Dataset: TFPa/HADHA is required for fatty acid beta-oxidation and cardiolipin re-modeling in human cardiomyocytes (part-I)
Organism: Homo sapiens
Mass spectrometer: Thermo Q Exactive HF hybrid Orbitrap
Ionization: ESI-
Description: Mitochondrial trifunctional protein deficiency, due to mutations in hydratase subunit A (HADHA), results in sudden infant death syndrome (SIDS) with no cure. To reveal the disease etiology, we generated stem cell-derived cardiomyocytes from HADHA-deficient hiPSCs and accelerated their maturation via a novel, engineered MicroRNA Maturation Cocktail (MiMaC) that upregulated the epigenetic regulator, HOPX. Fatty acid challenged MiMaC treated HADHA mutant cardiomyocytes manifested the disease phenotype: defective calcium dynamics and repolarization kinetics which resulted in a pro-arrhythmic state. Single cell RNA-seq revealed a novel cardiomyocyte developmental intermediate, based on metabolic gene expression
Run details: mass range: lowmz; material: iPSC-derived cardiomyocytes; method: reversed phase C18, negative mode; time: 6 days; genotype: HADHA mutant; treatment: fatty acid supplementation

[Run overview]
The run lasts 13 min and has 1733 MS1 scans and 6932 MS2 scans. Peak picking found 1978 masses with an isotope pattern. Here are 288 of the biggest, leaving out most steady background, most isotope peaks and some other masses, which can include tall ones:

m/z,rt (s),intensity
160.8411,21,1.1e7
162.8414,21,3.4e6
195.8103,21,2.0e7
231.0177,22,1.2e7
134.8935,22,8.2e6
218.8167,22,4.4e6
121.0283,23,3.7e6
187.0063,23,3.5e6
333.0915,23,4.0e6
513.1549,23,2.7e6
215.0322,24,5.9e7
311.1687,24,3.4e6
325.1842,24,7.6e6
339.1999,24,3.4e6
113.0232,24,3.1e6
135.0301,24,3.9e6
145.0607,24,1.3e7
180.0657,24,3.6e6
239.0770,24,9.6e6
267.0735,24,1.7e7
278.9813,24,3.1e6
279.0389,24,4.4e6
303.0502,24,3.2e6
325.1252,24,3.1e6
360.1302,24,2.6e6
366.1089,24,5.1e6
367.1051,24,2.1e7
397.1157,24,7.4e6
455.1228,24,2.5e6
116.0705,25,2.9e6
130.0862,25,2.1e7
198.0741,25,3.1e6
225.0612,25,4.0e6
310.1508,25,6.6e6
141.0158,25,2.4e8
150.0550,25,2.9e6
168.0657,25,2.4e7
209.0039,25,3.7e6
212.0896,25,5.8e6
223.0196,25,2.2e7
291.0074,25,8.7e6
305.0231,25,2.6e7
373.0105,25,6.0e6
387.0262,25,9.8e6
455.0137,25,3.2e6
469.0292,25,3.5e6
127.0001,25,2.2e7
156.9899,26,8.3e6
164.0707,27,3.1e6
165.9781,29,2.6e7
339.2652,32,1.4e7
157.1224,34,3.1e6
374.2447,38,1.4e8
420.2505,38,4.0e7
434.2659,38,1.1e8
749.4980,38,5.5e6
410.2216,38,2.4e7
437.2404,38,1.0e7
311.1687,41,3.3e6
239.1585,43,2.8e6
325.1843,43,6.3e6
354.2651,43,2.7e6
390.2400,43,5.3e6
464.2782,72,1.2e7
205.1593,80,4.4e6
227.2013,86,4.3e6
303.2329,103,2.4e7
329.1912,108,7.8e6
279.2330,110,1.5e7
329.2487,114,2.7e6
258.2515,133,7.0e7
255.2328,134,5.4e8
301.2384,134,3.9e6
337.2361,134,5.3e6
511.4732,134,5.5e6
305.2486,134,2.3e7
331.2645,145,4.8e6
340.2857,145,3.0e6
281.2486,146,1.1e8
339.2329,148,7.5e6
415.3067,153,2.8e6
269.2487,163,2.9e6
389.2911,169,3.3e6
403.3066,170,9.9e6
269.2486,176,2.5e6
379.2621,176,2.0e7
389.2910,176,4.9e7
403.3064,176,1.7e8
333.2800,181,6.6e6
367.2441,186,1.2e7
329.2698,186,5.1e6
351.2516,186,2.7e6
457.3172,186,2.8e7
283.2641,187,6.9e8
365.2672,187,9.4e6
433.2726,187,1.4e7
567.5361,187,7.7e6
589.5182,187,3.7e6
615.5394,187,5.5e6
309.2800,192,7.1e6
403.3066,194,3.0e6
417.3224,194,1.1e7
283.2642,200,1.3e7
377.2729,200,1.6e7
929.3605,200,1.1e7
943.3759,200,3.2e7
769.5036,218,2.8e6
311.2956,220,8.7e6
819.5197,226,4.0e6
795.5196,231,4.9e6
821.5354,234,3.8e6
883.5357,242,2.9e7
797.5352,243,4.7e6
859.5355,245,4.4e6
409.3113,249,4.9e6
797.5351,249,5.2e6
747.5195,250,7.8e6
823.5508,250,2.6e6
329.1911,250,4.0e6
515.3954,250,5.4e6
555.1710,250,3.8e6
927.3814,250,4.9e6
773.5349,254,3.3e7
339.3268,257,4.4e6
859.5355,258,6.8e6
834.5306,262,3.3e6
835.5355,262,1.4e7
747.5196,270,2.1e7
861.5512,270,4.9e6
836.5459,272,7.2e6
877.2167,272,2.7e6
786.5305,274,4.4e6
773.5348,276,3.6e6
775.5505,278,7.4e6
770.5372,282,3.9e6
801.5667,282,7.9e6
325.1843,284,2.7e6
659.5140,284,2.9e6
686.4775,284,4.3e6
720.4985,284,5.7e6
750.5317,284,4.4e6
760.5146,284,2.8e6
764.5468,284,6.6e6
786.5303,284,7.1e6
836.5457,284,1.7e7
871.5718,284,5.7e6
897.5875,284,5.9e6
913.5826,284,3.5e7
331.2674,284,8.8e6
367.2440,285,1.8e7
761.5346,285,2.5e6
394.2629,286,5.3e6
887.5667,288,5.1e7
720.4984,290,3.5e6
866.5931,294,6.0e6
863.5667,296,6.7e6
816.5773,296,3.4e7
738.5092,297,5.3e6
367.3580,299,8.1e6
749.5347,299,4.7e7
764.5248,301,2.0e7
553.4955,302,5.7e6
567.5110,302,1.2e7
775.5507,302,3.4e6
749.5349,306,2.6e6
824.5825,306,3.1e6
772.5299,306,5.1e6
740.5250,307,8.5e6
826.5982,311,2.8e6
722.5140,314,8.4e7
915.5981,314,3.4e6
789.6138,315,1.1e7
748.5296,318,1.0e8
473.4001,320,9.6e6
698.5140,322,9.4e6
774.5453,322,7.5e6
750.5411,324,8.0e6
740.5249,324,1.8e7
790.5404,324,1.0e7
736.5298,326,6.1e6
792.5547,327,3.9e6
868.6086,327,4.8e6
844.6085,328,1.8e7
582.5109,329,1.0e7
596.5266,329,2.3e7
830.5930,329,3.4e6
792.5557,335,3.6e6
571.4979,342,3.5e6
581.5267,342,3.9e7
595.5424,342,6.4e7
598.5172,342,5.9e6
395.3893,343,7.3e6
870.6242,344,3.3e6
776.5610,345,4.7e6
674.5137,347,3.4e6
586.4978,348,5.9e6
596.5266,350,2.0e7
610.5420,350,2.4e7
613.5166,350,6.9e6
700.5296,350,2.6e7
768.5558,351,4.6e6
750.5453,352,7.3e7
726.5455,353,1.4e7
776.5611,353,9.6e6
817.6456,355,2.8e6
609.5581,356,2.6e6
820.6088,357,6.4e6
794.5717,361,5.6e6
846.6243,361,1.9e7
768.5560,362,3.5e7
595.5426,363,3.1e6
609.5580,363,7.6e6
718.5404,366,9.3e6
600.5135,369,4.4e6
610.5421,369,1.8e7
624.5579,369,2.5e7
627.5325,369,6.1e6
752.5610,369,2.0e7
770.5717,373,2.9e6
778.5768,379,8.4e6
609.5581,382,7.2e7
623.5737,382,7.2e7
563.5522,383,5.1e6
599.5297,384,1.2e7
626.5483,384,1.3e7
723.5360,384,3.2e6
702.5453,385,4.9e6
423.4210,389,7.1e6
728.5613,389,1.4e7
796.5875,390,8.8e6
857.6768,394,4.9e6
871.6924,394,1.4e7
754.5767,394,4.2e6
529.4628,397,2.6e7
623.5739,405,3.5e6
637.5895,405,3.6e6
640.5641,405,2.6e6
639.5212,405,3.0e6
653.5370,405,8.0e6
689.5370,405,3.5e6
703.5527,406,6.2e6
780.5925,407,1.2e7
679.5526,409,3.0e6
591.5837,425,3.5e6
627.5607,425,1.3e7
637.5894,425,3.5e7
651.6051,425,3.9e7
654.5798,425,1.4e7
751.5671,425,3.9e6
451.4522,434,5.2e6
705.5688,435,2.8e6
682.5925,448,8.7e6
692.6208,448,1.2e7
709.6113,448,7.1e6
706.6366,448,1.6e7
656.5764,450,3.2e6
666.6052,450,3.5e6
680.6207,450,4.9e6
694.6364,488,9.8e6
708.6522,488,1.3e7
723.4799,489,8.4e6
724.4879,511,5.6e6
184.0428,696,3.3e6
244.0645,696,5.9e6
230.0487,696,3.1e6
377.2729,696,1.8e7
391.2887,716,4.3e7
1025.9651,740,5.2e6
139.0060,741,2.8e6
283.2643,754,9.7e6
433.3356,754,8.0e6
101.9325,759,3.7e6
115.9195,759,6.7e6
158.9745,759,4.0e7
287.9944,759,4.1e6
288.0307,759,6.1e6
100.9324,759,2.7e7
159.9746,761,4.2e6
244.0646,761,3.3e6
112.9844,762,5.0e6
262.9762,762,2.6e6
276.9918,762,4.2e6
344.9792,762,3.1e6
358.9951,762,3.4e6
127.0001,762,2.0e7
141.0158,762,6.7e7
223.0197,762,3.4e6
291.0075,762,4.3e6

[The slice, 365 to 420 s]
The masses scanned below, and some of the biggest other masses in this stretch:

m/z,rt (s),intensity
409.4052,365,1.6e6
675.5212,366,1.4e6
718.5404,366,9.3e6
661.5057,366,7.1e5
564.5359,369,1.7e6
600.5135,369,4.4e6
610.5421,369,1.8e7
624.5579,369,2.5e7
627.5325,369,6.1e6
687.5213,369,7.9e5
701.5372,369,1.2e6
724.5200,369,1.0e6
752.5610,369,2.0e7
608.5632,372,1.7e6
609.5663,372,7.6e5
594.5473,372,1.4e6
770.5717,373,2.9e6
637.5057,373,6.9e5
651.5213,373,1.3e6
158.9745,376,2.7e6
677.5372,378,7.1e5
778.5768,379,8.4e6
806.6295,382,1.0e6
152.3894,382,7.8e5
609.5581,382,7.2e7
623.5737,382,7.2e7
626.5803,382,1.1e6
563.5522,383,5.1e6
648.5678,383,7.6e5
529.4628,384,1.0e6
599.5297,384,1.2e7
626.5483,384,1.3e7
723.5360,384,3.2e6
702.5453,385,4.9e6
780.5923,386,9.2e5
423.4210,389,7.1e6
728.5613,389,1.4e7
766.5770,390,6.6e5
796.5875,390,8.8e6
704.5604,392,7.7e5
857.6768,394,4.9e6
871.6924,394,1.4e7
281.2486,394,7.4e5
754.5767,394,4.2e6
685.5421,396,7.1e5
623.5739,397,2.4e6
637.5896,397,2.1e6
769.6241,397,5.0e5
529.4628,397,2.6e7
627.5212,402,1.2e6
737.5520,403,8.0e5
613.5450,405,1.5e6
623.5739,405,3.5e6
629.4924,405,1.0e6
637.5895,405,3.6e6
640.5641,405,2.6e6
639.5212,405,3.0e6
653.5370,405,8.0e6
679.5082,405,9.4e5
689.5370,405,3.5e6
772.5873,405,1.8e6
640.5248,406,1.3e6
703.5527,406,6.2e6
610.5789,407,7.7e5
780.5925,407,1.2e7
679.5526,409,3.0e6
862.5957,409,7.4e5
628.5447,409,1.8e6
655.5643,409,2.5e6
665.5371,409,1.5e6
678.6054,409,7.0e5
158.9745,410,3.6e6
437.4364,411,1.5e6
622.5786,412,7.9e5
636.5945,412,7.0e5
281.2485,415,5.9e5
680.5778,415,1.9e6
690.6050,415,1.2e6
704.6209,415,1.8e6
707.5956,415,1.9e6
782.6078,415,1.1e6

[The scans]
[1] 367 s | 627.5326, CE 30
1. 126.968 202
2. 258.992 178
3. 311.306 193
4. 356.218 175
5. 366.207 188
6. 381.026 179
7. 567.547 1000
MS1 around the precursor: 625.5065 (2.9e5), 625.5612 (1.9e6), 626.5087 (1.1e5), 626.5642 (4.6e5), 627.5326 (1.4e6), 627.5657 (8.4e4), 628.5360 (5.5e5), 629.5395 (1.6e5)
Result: Reads as inorganic or metal-containing ion. A better scan would help confirm this. Confidence 0.78.

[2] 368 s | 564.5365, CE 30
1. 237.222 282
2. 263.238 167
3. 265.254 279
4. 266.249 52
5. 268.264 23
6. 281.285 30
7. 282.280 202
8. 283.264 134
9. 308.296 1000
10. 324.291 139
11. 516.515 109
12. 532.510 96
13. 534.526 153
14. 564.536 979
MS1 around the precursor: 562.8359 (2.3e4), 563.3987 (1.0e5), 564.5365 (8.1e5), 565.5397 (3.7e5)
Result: Neutral losses: CH2O (formaldehyde) to 534.526. C36H71NO3, seen as [M-H]-: Cer 36:1;O2.

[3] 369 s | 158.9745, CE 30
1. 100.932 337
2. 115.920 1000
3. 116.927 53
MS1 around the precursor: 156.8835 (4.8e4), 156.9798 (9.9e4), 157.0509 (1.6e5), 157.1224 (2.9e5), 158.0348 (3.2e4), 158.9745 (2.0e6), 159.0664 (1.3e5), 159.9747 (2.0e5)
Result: Reads as inorganic or metal-containing ion. Confidence 0.80.

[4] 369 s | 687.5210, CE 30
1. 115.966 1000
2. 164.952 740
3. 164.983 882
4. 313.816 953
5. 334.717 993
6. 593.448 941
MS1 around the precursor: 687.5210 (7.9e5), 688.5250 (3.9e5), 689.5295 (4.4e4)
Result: Reads as inorganic or metal-containing ion. Confidence 0.65.

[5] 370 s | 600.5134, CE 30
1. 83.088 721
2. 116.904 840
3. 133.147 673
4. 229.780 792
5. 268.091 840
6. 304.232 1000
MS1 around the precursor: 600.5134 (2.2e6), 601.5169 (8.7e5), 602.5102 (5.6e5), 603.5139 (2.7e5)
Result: Elutes with scan 2, and the two masses fit one molecule, C36H71NO3, as [M-H]- there and [M+Cl]- here. The ion is then C36H71ClNO3-.

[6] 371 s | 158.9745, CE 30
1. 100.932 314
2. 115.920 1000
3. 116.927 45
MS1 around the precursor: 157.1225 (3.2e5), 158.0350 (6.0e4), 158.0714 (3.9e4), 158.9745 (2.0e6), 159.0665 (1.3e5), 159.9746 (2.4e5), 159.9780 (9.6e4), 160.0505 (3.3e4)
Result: Reads as inorganic or metal-containing ion. Confidence 0.80.

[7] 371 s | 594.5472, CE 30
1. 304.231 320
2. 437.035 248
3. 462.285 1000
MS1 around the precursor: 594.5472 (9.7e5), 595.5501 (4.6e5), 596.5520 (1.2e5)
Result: Ion formula probably C37H72NO4-. A better scan would help confirm this.

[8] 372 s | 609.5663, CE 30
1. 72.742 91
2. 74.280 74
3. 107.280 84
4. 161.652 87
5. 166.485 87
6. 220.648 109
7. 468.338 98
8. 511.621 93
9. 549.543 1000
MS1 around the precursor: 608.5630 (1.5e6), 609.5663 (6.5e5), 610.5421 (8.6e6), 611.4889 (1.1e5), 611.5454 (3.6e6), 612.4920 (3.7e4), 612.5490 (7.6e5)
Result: The ion is C38H74NO4-. The selected precursor is its M+1 isotope peak.

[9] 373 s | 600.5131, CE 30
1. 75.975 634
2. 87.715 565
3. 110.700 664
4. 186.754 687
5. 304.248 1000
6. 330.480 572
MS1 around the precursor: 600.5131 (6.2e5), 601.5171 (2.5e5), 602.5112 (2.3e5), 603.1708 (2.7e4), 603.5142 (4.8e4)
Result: Appears at about the same time as scan 2, and together they fit one molecule, C36H71NO3, as [M-H]- there and [M+Cl]- here. So this ion is probably C36H71ClNO3-.

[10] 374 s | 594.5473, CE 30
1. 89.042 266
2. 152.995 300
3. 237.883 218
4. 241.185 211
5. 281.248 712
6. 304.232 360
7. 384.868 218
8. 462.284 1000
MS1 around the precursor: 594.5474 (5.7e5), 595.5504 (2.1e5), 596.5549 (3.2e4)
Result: Ion formula probably C37H72NO4-. A better scan would help confirm this. Much of the strong signal is not assigned to this ion.

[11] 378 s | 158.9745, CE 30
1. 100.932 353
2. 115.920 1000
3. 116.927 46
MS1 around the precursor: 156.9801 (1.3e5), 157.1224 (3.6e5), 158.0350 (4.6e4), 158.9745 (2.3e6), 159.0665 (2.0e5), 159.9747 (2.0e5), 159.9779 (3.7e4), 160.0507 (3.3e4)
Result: Reads as inorganic or metal-containing ion. Confidence 0.80.

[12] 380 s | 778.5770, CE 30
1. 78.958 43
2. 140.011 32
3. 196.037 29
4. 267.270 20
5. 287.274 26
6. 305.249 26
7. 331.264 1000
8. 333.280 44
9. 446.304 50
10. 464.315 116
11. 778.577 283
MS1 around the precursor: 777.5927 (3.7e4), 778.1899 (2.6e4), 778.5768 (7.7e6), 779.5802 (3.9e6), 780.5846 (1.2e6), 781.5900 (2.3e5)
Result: Peaks explained: 464.315 C23H47NO6P-, 446.304 C23H45NO5P-, 331.264 C22H35O2-. A weak lead: PE O-40:5, C45H82NO7P, [M-H]-. Confidence 0.52.

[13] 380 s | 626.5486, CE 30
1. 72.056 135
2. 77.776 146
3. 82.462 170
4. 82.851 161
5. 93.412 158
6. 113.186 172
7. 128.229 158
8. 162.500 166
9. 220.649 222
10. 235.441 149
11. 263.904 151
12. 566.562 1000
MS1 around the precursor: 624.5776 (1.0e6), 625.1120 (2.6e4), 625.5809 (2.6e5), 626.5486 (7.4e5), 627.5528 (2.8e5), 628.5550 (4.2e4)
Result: Reads as inorganic or metal-containing ion. A better scan would help confirm this. Confidence 0.78.

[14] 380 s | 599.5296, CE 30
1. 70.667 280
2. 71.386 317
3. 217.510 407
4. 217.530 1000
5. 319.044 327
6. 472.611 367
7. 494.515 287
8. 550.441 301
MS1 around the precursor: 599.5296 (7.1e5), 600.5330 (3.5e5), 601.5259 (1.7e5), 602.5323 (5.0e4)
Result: The ion is C36H72ClN2O2-. Another ion of the same compound would help confirm this. Much of the strong signal is not assigned to this ion.

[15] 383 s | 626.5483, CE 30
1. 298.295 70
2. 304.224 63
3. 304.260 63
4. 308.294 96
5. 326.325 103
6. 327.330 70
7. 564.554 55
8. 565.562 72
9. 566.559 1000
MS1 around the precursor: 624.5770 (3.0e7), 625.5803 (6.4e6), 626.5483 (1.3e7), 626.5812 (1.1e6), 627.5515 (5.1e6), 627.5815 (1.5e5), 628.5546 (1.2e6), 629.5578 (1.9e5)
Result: Appears at about the same time as scan 14, and together they fit one molecule, C36H72N2O2, as [M+Cl]- there and [M+NO3]- here. From this scan alone: Reads as inorganic or metal-containing ion. Confidence 0.80.

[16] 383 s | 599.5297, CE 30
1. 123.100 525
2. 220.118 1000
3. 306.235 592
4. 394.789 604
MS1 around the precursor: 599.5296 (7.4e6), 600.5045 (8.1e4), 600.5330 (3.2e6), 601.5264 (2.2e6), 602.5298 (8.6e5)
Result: The ion is C36H72ClN2O2-. Another ion of the same compound would help confirm this. Much of the strong signal is not assigned to this ion.

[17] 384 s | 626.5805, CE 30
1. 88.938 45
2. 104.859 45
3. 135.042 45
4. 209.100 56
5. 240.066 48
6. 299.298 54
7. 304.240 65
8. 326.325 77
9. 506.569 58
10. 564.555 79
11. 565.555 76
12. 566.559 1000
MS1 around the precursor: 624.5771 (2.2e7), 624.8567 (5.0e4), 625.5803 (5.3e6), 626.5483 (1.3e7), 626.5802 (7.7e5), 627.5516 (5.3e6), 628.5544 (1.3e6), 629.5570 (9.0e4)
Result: Reads as inorganic or metal-containing ion. Confidence 0.80. The spectrum may be mixed.

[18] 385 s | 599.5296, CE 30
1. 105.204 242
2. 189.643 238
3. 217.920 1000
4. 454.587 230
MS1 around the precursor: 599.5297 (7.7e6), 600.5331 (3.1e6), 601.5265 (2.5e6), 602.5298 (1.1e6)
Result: The ion is C36H72ClN2O2-. Another ion of the same compound would help confirm this. Much of the strong signal is not assigned to this ion.

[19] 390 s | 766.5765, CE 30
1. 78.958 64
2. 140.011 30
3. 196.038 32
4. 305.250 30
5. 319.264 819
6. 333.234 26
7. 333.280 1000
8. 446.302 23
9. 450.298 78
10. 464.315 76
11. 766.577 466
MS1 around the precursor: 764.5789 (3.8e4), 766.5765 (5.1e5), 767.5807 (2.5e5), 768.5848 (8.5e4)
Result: Peaks explained: 450.298 C22H45NO6P-, 333.280 C22H37O2-, 319.264 C21H35O2-. Likely formula C44H82NO7P ([M-H]-, ion C44H81NO7P-). Confidence 0.97.

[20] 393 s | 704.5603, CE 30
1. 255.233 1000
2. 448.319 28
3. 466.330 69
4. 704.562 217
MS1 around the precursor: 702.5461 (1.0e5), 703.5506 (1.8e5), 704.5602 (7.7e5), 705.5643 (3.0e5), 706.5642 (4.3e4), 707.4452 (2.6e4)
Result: Fragment formulas: 466.330 C23H49NO6P-, 255.233 C16H31O2-. Likely formula C39H80NO7P ([M-H]-, ion C39H79NO7P-). Confidence 0.98. Likely class: Glycerophospholipids.

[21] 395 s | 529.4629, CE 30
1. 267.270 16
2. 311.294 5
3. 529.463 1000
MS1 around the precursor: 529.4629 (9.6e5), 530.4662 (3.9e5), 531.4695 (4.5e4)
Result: [M-H]- of C35H62O3; probably Irganox 1076, CCCCCCCCCCCCCCCCCCOC(=O)CCc1cc(C(C)(C)C)c(O)c(C(C)(C)C)c1 or a near isomer. Confidence 0.73.
Possible structures for C35H62O3 [M-H]- (probability): Irganox 1076, CCCCCCCCCCCCCCCCCCOC(=O)CCc1cc(C(C)(C)C)c(O)c(C(C)(C)C)c1 0.33 | octadecyl 3-(2,3-ditert-butyl-4-hydroxyphenyl)propanoate, CCCCCCCCCCCCCCCCCCOC(=O)CCc1ccc(O)c(C(C)(C)C)c1C(C)(C)C 0.07 | octadecyl 3-(2,6-ditert-butyl-4-hydroxyphenyl)propanoate, CCCCCCCCCCCCCCCCCCOC(=O)CCc1c(C(C)(C)C)cc(O)cc1C(C)(C)C 0.06 | CCCCCCCCCCCC(CCCCCC)OC(=O)CCc1cc(C(C)(C)C)c(O)c(C(C)(C)C)c1 0.04 | octadecyl 3-(2,5-ditert-butyl-4-hydroxyphenyl)propanoate, CCCCCCCCCCCCCCCCCCOC(=O)CCc1cc(C(C)(C)C)c(O)cc1C(C)(C)C 0.03 | none of these 0.47

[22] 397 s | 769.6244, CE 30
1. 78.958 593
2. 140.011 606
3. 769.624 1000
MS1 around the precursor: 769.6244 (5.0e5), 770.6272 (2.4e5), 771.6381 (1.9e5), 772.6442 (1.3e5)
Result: Likely formula C44H87N2O6P ([M-H]-, ion C44H86N2O6P-). A better scan would help confirm this. Confidence 0.75.

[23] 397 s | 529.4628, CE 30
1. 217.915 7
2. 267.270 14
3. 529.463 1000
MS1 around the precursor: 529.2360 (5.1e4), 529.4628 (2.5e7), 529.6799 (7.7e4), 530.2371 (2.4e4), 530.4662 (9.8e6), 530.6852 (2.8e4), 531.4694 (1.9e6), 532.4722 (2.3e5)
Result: Tentatively Irganox 1076, CCCCCCCCCCCCCCCCCCOC(=O)CCc1cc(C(C)(C)C)c(O)c(C(C)(C)C)c1 or a related isomer (C35H62O3, [M-H]-). A better scan would help confirm this. Confidence 0.68.
Possible structures for C35H62O3 [M-H]- (probability): Irganox 1076, CCCCCCCCCCCCCCCCCCOC(=O)CCc1cc(C(C)(C)C)c(O)c(C(C)(C)C)c1 0.27 | octadecyl 3-(2,3-ditert-butyl-4-hydroxyphenyl)propanoate, CCCCCCCCCCCCCCCCCCOC(=O)CCc1ccc(O)c(C(C)(C)C)c1C(C)(C)C 0.06 | octadecyl 3-(2,6-ditert-butyl-4-hydroxyphenyl)propanoate, CCCCCCCCCCCCCCCCCCOC(=O)CCc1c(C(C)(C)C)cc(O)cc1C(C)(C)C 0.05 | CCCCCCCCCCCC(CCCCCC)OC(=O)CCc1cc(C(C)(C)C)c(O)c(C(C)(C)C)c1 0.03 | octadecyl 3-(2,5-ditert-butyl-4-hydroxyphenyl)propanoate, CCCCCCCCCCCCCCCCCCOC(=O)CCc1cc(C(C)(C)C)c(O)cc1C(C)(C)C 0.03 | none of these 0.56

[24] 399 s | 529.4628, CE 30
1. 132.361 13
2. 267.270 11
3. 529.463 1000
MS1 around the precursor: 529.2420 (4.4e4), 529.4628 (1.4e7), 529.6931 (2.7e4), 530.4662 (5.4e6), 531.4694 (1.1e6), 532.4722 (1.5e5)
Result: The ion is C35H61O3-. A better scan would help confirm this.

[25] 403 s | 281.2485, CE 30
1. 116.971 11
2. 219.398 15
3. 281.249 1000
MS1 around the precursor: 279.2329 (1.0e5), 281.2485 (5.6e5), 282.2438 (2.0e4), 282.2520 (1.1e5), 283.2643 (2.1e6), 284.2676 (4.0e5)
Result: The ion is C18H33O2-. Possibly formed in the source.

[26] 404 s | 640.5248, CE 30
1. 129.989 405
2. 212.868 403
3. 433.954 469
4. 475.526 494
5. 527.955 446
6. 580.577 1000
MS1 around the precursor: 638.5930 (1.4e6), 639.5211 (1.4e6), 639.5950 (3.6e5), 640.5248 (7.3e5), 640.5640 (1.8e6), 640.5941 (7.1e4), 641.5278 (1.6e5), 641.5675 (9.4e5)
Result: Reads as inorganic or metal-containing ion. Confidence 0.65. The spectrum may be mixed.

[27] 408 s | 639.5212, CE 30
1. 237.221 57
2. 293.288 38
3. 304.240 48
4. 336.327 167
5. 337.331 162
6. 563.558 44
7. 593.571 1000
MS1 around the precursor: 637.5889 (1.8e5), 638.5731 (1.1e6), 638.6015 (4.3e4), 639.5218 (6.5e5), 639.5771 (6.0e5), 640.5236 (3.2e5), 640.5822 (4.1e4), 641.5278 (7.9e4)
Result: Reads as inorganic or metal-containing ion. A better scan would help confirm this. Confidence 0.78.

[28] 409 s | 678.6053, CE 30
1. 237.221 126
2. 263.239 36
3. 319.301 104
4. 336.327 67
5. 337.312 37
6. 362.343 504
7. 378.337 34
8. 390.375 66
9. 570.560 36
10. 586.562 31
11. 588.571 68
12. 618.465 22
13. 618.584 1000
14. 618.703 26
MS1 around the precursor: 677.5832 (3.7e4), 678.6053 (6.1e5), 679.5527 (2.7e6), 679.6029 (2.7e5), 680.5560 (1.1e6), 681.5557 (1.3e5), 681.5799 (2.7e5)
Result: Fragment formulas: 618.584 C40H76NO3-, 588.571 C39H74NO2-, 362.343 C24H44NO-, 319.301 C22H39O-. A weak lead: Cer 40:2;O2, C40H77NO3, [M+CH3COO]-. Confidence 0.59.

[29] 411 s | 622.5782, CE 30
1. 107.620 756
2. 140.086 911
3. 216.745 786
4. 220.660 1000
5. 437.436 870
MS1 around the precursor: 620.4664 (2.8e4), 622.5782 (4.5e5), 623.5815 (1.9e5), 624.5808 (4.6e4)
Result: Ion formula probably C39H76NO4-. A better scan would help confirm this. Much of the strong signal is not assigned to this ion.

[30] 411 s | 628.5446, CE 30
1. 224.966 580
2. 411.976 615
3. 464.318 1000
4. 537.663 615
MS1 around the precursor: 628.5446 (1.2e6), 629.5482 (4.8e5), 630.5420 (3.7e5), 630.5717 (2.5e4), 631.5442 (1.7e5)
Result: Reads as inorganic or metal-containing ion. Confidence 0.65.

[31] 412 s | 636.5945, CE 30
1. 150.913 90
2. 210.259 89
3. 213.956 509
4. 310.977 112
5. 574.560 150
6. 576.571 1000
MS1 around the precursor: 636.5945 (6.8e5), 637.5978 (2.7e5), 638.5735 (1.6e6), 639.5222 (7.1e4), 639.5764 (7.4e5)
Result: Ion formula probably C40H78NO4-. Confidence 0.72.

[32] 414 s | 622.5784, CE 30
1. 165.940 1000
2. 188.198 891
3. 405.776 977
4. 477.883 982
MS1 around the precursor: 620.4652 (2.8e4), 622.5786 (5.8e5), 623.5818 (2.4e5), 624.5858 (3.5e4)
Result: Ion formula probably C39H76NO4-. A better scan would help confirm this. Much of the strong signal is not assigned to this ion.

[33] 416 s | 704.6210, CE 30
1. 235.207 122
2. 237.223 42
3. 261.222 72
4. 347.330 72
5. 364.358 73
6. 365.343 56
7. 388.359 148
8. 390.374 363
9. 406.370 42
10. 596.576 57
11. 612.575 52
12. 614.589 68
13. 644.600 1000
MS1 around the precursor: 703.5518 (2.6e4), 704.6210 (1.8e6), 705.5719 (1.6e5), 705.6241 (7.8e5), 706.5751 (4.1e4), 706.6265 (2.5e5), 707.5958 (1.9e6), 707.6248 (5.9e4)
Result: Assigned ions: 644.600 C42H78NO3-, 390.374 C26H48NO-. A weak lead: Cer 42:3;O2, C42H79NO3, [M+CH3COO]-. Confidence 0.61.

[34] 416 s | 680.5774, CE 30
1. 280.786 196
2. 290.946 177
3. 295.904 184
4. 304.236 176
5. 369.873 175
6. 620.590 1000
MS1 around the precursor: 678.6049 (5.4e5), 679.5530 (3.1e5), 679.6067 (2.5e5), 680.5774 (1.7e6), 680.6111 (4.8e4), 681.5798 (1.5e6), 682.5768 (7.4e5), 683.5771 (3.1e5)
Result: Elutes with scan 33, and the two masses fit one molecule, C42H79NO3, as [M+CH3COO]- there and [M+Cl]- here. From this scan alone: Reads as inorganic or metal-containing ion. Confidence 0.65.

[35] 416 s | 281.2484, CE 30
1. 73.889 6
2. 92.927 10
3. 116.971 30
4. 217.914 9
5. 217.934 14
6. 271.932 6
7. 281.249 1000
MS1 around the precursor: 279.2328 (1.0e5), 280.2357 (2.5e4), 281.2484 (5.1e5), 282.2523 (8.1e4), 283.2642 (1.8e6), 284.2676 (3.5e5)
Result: The ion is C18H33O2-. Possibly formed in the source.

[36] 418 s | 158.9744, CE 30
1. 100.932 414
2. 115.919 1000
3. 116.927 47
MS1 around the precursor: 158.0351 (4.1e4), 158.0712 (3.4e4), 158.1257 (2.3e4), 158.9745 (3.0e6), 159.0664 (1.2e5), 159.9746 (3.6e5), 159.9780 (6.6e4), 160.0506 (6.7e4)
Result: Reads as inorganic or metal-containing ion. Confidence 0.80.

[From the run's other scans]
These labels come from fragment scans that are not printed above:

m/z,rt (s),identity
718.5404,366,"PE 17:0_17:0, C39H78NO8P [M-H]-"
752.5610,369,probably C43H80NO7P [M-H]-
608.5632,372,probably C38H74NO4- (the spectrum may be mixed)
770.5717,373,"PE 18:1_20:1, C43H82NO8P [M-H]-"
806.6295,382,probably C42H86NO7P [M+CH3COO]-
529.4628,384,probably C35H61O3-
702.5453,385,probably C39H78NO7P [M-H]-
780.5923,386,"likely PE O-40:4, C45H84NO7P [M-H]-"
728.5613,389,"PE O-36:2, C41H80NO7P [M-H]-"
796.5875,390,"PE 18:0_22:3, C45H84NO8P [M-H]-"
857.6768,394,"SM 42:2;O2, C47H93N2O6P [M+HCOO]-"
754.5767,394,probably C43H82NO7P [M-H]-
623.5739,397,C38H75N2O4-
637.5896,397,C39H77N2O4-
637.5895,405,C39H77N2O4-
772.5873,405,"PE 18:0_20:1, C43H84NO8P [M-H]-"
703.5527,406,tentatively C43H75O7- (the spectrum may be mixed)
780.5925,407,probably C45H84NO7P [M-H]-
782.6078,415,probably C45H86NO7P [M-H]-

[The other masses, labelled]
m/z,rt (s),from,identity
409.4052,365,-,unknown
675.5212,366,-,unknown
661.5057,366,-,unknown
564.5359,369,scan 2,"putatively Cer 36:1;O2, C36H71NO3 [M-H]-"
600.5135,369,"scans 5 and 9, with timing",probably [M+Cl]- of the molecule that gives 564.5359 (putatively Cer 36:1;O2)
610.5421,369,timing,probably [M+HCOO]- of the molecule that gives 564.5359 (putatively Cer 36:1;O2)
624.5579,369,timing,probably [M+CH3COO]- of the molecule that gives 564.5359 (putatively Cer 36:1;O2)
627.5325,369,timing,probably [M+NO3]- of the molecule that gives 564.5359 (putatively Cer 36:1;O2)
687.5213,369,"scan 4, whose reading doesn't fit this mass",unknown
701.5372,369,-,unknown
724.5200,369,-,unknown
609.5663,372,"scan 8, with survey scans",probably an isotope peak of 608.5632
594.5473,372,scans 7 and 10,tentatively C37H72NO4-
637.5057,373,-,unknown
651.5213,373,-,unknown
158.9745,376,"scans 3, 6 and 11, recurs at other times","probably an inorganic or metal-containing ion (perhaps background, or a peak's tail)"
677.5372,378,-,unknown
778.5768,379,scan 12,"tentatively PE O-40:5, C45H82NO7P [M-H]-"
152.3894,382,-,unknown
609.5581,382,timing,probably [M+HCOO]- of the molecule that gives 599.5297 (C36H72N2O2)
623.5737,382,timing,probably [M+CH3COO]- of the molecule that gives 599.5297 (C36H72N2O2)
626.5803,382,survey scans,probably an isotope peak of 623.5737
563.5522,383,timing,probably [M-H]- of the molecule that gives 599.5297 (C36H72N2O2)
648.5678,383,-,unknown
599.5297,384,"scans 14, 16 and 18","probably C36H72ClN2O2- (the spectrum may be mixed), which with 563.5522, 609.5581, 623.5737 and 626.5483 fits [M+Cl]- of C36H72N2O2"
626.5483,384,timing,probably [M+NO3]- of the molecule that gives 599.5297 (C36H72N2O2)
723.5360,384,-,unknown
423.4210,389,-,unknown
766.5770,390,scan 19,probably C44H82NO7P [M-H]-
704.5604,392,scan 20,probably C39H80NO7P [M-H]-
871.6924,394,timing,probably [M+CH3COO]- of the molecule that gives 857.6768 (SM 42:2;O2)
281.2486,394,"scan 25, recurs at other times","probably C18H33O2- (perhaps background, or a peak's tail)"
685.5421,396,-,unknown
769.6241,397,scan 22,probably C44H87N2O6P [M-H]-
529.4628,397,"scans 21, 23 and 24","likely Irganox 1076 or an isomer, C35H62O3 [M-H]-, usually a lab contaminant"
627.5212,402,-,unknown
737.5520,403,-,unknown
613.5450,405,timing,probably [M+Cl]- of the molecule that gives 637.5895 (C37H74N2O2)
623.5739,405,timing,probably [M+HCOO]- of the molecule that gives 637.5895 (C37H74N2O2)
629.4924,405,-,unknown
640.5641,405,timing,probably [M+NO3]- of the molecule that gives 637.5895 (C37H74N2O2)
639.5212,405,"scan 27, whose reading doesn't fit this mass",unknown
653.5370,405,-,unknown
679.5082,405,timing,probably [M+Cl]- of the molecule that gives 703.5527 (tentatively C41H72O5)
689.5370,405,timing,probably [M+HCOO]- of the molecule that gives 703.5527 (tentatively C41H72O5)
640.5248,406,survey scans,probably an isotope peak of 639.5212
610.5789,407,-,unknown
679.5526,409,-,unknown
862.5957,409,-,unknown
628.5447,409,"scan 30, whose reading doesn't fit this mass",unknown
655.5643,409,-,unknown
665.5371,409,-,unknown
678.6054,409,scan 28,"tentatively Cer 40:2;O2, C40H77NO3 [M+CH3COO]-"
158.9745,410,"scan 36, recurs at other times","probably an inorganic or metal-containing ion (perhaps background, or a peak's tail)"
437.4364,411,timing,probably an in-source fragment of the molecule that gives 622.5786 (tentatively C39H76NO4-)
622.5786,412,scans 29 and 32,tentatively C39H76NO4- (the spectrum may be mixed)
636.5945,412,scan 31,tentatively C40H78NO4-
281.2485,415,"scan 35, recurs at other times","probably C18H33O2- (perhaps background, or a peak's tail)"
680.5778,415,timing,probably [M+Cl]- of the molecule that gives 704.6209 (tentatively Cer 42:3;O2)
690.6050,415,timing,probably [M+HCOO]- of the molecule that gives 704.6209 (tentatively Cer 42:3;O2)
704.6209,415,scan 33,"tentatively Cer 42:3;O2, C42H79NO3 [M+CH3COO]-"
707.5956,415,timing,probably [M+NO3]- of the molecule that gives 704.6209 (tentatively Cer 42:3;O2)

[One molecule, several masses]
- At 369 s, 5 masses probably come from one molecule, putatively Cer 36:1;O2 (C36H71NO3): 564.5359 [M-H]-, 610.5421 [M+HCOO]-, 624.5579 [M+CH3COO]-, 600.5135 [M+Cl]- and 627.5325 [M+NO3]-.
- At 384 s, 5 masses probably come from one molecule, C36H72N2O2: 599.5297 [M+Cl]-, 563.5522 [M-H]-, 609.5581 [M+HCOO]-, 623.5737 [M+CH3COO]- and 626.5483 [M+NO3]-.
- At 394 s, 2 masses probably come from one molecule, SM 42:2;O2 (C47H93N2O6P): 857.6768 [M+HCOO]- and 871.6924 [M+CH3COO]-.
- At 405 s, 4 masses probably come from one molecule, C37H74N2O2: 637.5895 [M+CH3COO]-, 623.5739 [M+HCOO]-, 613.5450 [M+Cl]- and 640.5641 [M+NO3]-.
- At 406 s, 3 masses probably come from one molecule, C41H72O5: 703.5527 [M+CH3COO]-, 689.5370 [M+HCOO]- and 679.5082 [M+Cl]-.
- At 415 s, 4 masses probably come from one molecule, tentatively Cer 42:3;O2 (C42H79NO3): 704.6209 [M+CH3COO]-, 690.6050 [M+HCOO]-, 680.5778 [M+Cl]- and 707.5956 [M+NO3]-.